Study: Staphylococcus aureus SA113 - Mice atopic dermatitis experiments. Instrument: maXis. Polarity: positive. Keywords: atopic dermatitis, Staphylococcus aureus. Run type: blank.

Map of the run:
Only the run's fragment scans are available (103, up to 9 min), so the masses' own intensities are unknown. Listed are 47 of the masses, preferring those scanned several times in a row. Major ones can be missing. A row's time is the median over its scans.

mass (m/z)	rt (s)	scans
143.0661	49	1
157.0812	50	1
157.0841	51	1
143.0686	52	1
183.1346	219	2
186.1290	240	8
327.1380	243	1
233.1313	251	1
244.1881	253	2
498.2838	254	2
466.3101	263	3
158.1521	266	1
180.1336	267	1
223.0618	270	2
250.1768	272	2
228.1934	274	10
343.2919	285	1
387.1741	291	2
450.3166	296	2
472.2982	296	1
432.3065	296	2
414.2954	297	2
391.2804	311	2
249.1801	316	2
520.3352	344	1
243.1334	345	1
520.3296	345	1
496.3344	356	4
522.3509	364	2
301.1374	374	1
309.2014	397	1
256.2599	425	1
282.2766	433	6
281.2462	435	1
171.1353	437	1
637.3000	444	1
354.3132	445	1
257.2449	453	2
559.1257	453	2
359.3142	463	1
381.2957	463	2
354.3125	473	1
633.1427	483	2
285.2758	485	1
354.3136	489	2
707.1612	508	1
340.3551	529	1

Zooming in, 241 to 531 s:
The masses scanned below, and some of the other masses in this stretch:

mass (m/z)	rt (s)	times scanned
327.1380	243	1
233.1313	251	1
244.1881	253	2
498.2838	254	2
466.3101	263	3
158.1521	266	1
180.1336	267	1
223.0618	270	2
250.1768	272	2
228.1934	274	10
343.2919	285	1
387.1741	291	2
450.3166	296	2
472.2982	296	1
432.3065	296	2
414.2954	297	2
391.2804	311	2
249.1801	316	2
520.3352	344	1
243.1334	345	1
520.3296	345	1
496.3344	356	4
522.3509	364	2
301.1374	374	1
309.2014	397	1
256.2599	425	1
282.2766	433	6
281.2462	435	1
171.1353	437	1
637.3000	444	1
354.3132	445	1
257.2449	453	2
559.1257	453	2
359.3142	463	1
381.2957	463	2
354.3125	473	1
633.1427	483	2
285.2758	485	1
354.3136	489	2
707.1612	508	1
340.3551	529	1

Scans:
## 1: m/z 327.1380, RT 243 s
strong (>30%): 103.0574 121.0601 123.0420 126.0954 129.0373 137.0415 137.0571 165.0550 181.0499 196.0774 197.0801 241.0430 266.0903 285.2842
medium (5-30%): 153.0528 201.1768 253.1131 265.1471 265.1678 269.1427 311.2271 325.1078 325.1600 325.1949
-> Tentative composition C14H24NaO7+. This spectrum alone may not be enough to confirm it.

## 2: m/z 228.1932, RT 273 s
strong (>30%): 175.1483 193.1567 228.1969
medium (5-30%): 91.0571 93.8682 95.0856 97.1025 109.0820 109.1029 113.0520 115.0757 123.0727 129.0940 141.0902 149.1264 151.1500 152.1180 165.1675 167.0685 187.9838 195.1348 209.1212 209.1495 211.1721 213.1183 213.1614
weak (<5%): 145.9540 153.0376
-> Tentative composition C13H26NO2+.

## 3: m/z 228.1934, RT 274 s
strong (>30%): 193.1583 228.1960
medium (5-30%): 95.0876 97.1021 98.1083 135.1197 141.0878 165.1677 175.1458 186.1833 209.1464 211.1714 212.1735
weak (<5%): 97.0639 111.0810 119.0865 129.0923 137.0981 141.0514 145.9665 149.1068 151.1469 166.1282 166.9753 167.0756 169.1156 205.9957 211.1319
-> Ion formula C13H26NO2+; adduct and structure open.

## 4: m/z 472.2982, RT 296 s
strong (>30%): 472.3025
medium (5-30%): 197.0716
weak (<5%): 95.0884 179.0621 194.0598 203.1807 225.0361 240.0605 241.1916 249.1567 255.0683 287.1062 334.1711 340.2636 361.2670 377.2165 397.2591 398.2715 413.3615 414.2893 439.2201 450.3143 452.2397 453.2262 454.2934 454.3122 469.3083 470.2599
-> Ion formula C26H43NNaO5+; adduct and structure open. Another ion of the same compound would help confirm this.

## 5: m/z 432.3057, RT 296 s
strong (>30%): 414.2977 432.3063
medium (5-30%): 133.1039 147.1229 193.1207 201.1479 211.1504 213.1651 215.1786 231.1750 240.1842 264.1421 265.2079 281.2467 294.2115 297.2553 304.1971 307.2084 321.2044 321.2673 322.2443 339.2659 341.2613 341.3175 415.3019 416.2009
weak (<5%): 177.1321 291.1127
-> Neutral losses: H2O to 414.2977. Ranked ion formulas (unconfirmed): C21H42N3O6+, score 0.26. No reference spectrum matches.

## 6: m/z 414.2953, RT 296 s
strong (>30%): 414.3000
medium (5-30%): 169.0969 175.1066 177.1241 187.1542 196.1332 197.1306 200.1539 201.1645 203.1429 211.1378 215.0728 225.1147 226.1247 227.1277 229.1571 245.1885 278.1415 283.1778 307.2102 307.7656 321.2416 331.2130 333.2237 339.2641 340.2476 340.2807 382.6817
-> Ion formula C26H40NO3+; adduct and structure open. May be an in-source fragment.

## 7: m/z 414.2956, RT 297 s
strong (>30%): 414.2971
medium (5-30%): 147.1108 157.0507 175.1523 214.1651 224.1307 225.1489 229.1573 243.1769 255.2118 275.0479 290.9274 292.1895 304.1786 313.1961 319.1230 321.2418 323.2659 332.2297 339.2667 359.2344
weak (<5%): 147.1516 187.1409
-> Ion formula C26H40NO3+; adduct and structure open. May be an in-source fragment.

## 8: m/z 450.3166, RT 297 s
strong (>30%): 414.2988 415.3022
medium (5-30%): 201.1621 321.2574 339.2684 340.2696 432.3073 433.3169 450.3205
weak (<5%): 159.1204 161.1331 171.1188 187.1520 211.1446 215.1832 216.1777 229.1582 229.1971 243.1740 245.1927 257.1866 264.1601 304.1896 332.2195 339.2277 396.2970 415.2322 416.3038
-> Glycoursodeoxycholic acid, CC(CCC(=O)NCC(=O)O)C1CCC2C3C(O)CC4CC(O)CCC4(C)C3CCC12C or a close isomer (C26H43NO5, [M+H]+). (p = 0.97). Likely class: Steroids and steroid derivatives.
Annotated peaks: m/z 450.3205 C26H44NO5+ precursor; m/z 432.3073 C26H42NO4+ loss of H2O; m/z 414.2988 C26H40NO3+ loss of 2 H2O; m/z 339.2684 C24H35O+; m/z 321.2574 C24H33+; m/z 243.1740 C17H23O+

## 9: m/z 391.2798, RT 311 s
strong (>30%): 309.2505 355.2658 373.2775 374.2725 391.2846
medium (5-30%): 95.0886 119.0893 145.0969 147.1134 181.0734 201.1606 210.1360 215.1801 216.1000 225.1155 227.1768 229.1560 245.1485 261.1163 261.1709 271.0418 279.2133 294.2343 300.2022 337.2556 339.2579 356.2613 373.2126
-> Likely formula C24H38O4 ([M+H]+, ion C24H39O4+). (p = 0.76). Likely class: Steroids and steroid derivatives.
Annotated peaks: m/z 391.2846 C24H39O4+ precursor; m/z 373.2775 C24H37O3+ loss of H2O; m/z 355.2658 C24H35O2+ loss of 2 H2O; m/z 337.2556 C24H33O+ loss of 3 H2O; m/z 279.2133 C21H27+; m/z 215.1801 C16H23+ loss of C8H16O4

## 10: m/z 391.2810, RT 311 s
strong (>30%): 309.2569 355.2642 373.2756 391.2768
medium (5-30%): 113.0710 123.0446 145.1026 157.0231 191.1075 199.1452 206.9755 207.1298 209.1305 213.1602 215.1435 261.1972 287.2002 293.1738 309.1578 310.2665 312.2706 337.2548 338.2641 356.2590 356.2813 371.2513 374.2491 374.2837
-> [M+H]+ of C24H38O4; probably 12-Ketolithocholic acid, CC(CCC(=O)O)C1CCC2C3CCC4CC(O)CCC4(C)C3CC(=O)C12C or a near isomer. (p = 0.83). Likely class: Steroids and steroid derivatives.
Annotated peaks: m/z 373.2756 C24H37O3+ loss of H2O; m/z 355.2642 C24H35O2+ loss of 2 H2O; m/z 337.2548 C24H33O+ loss of 3 H2O; m/z 309.2569 C23H33+; m/z 293.1738 C17H25O4+ loss of C7H14; m/z 287.2002 C19H27O2+ loss of C5H12O2; m/z 215.1435 C15H19O+ loss of C9H20O3; m/z 191.1075 C12H15O2+; m/z 145.1026 C11H13+; m/z 123.0446 C7H7O2+
Structure candidates for C24H38O4 [M+H]+, most likely first: 12-Ketolithocholic acid, CC(CCC(=O)O)C1CCC2C3CCC4CC(O)CCC4(C)C3CC(=O)C12C 0.37; 3beta-Hydroxy-11-oxo-5beta-cholan-24-oic Acid, CC(CCC(=O)O)C1CCC2C3CCC4CC(O)CCC4(C)C3C(=O)CC12C 0.15; CC(CCC(=O)O)C1CCC2C3CCC4CCCCC4(C)C3C(=O)C(O)C12C 0.12; 7beta-Hydroxy-12-oxo-5beta-cholan-24-oic Acid, CC(CCC(=O)O)C1CCC2C3C(O)CC4CCCCC4(C)C3CC(=O)C12C 0.12; something else 0.24

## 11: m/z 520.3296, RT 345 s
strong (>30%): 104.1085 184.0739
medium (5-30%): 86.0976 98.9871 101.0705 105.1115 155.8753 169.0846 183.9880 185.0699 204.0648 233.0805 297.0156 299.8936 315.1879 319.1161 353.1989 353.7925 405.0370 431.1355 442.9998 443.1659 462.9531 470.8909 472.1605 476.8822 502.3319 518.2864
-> Low-mass fragments fit 104.1085 C5H14NO+, 101.0705 C4H9N2O+, 86.0976 C5H12N+. Commonly read as 104.1085 (choline), though other structures fit. No formula scored well. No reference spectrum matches.

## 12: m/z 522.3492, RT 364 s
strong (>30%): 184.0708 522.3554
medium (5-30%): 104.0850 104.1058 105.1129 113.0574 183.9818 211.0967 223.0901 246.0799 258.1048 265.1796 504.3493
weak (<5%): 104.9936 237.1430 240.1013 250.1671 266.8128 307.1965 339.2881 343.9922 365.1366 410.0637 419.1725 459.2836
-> Tentative composition C26H53NO7P+. (p = 0.90). Likely class: Glycerophospholipids.
Annotated peaks: m/z 522.3554 C26H53NO7P+ precursor; m/z 504.3493 C26H51NO6P+ loss of H2O; m/z 459.2836 C24H44O6P+; m/z 339.2881 C21H39O3+ loss of C5H14NO4P; m/z 265.1796 C16H25O3+; m/z 211.0967 C11H15O4+; m/z 104.1058 C5H14NO+

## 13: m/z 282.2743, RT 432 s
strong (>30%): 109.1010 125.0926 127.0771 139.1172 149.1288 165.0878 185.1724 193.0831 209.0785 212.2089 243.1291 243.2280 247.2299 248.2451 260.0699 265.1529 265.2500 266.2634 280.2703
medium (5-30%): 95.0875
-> Tentative composition C18H36NO+. This scan alone may not settle the call.

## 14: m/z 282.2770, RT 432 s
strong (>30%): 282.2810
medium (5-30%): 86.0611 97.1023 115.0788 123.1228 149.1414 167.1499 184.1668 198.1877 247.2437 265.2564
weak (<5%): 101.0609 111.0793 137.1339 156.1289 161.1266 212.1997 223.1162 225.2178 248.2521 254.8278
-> Tentative composition C18H36NO+.

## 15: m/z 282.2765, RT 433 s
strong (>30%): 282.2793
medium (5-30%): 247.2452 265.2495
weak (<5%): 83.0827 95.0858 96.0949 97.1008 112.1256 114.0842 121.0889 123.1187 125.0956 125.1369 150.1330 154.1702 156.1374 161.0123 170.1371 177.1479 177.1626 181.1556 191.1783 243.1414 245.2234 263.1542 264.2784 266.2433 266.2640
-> Likely formula C18H35NO ([M+H]+, ion C18H36NO+).

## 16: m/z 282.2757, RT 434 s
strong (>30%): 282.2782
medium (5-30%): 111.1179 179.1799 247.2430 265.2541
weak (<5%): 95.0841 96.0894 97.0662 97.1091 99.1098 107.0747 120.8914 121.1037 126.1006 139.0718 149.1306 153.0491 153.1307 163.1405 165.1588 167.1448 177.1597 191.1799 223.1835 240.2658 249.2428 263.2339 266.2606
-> Tentative composition C18H36NO+.

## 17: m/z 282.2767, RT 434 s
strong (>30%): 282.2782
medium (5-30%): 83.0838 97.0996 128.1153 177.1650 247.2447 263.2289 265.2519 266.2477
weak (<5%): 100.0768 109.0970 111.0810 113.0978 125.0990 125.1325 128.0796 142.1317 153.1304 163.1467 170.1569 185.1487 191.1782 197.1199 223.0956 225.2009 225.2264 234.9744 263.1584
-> Tentative composition C18H36NO+.

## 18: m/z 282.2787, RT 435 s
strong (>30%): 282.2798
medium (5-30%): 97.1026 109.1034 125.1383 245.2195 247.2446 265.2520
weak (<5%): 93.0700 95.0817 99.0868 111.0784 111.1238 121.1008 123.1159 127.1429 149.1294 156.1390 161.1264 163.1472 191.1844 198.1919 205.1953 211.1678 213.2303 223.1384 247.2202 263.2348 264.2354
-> A weak lead: FA 18:1 amide, C18H35NO, [M+H]+.

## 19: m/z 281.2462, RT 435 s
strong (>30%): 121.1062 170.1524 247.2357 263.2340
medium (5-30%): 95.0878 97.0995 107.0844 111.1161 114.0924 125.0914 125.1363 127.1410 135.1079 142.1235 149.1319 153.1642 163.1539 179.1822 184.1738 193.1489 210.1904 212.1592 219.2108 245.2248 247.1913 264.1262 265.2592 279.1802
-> Tentative composition C18H33O2+. Some main peaks are unassigned, so the spectrum may be mixed.

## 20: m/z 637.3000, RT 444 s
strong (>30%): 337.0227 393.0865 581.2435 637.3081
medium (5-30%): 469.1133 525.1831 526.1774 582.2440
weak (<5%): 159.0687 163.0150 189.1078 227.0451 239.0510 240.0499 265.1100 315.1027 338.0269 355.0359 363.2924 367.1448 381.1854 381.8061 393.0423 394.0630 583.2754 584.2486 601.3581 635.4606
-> Tentative composition C33H51O8P2+. (p = 0.58).
Annotated peaks: m/z 637.3081 C33H51O8P2+ precursor; m/z 583.2754 C33H45O5P2+ loss of 3 H2O; m/z 581.2435 C29H43O8P2+ loss of C4H8; m/z 525.1831 C25H35O8P2+ loss of C8H16; m/z 393.0865 C15H23O8P2+; m/z 381.1854 C20H30O5P+; m/z 227.0451 C10H12O4P+; m/z 163.0150 C5H8O4P+
Structure candidates for C33H50O8P2 [M+H]+, most likely first: CC(C)(C)c1ccc(OP2(=O)OCC3(CO2)COP(=O)(Oc2ccc(C(C)(C)C)cc2C(C)(C)C)OC3)c(C(C)(C)C)c1 0.47; something else 0.53

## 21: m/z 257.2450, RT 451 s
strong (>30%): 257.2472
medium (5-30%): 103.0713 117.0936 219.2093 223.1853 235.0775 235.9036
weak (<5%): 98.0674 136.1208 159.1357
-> Tentative composition C16H33O2+.

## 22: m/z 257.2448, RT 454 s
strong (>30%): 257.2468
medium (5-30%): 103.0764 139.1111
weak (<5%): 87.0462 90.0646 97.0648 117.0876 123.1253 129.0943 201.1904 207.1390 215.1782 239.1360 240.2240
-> Likely formula C16H32O2 ([M+H]+, ion C16H33O2+).

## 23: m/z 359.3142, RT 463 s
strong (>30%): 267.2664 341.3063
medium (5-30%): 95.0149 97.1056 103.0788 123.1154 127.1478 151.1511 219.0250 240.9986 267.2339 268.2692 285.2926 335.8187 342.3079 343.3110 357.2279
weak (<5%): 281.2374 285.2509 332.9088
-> A weak lead: MG 18:0, C21H42O4, [M+H]+. This scan alone may not settle the call. (p = 0.69).
Annotated peaks: m/z 341.3063 C21H41O3+ loss of H2O; m/z 267.2664 C18H35O+ loss of C3H8O3; m/z 127.1478 C9H19+; m/z 123.1154 C9H15+

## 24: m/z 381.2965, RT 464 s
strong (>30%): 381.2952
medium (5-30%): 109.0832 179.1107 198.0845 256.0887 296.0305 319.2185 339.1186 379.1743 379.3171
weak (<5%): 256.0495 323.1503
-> Comes out with scan 23, and together they fit one molecule, C21H42O4, as [M+H]+ there and [M+Na]+ here. The ion is then C21H42NaO4+.

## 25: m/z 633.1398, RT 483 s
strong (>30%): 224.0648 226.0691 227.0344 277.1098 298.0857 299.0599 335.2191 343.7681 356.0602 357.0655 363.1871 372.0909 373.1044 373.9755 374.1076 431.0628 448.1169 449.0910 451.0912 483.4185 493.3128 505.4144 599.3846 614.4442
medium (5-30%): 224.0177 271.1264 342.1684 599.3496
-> Tentative composition C27H30NaO16+. (p = 0.66).
Annotated peaks: m/z 451.0912 C20H19O12+ loss of C7H11NaO4; m/z 373.1044 C21H18NaO5+; m/z 277.1098 C15H17O5+; m/z 227.0344 C13H7O4+

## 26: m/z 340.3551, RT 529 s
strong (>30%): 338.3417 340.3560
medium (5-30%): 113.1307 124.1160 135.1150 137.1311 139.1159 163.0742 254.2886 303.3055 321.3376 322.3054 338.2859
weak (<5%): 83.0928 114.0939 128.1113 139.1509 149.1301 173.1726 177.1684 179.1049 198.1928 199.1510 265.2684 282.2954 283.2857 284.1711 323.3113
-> Ranked ion formulas (unconfirmed): C22H46NO+, score 0.14. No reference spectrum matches.

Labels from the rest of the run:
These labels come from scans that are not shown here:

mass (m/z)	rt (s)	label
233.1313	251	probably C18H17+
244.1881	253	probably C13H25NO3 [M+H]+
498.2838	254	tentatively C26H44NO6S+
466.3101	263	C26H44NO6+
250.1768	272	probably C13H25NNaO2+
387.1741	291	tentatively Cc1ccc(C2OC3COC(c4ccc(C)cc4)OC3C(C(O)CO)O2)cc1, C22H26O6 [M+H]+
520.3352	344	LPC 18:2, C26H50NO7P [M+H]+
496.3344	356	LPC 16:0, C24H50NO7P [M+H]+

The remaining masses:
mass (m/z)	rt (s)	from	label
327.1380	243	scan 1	tentatively C14H24NaO7+
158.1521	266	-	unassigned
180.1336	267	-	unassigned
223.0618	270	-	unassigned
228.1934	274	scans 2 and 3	tentatively C13H26NO2+
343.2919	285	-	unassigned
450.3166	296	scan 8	Glycoursodeoxycholic acid or an isomer, C26H43NO5 [M+H]+
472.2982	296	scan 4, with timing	probably [M+Na]+ of the molecule that gives 450.3166 (Glycoursodeoxycholic acid or an isomer)
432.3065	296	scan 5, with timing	probably [M+H-H2O]+ of the molecule that gives 450.3166 (Glycoursodeoxycholic acid or an isomer)
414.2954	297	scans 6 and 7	probably C26H40NO3+
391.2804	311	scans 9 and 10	likely 12-Ketolithocholic acid or an isomer, C24H38O4 [M+H]+
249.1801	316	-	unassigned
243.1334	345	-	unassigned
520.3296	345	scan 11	unassigned
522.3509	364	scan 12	tentatively C26H53NO7P+
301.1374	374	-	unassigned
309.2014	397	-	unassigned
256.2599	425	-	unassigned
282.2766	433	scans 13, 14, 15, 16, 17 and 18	tentatively FA 18:1 amide, C18H35NO [M+H]+, usually a lab contaminant
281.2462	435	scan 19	tentatively C18H33O2+ (the spectrum may be mixed)
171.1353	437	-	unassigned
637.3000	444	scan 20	tentatively C33H51O8P2+
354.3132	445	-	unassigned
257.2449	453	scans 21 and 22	probably C16H32O2 [M+H]+
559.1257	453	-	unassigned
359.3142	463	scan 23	tentatively MG 18:0, C21H42O4 [M+H]+
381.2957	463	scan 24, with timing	probably [M+Na]+ of the molecule that gives 359.3142 (tentatively MG 18:0)
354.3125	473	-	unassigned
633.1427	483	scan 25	tentatively C27H30NaO16+
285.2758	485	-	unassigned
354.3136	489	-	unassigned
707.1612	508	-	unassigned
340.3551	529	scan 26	unassigned

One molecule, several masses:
- At 296 s, 3 masses probably come from one molecule, Glycoursodeoxycholic acid or an isomer (C26H43NO5): 450.3166 [M+H]+, 472.2982 [M+Na]+ and 432.3065 [M+H-H2O]+.
- At 463 s, 2 masses probably come from one molecule, tentatively MG 18:0 (C21H42O4): 359.3142 [M+H]+ and 381.2957 [M+Na]+.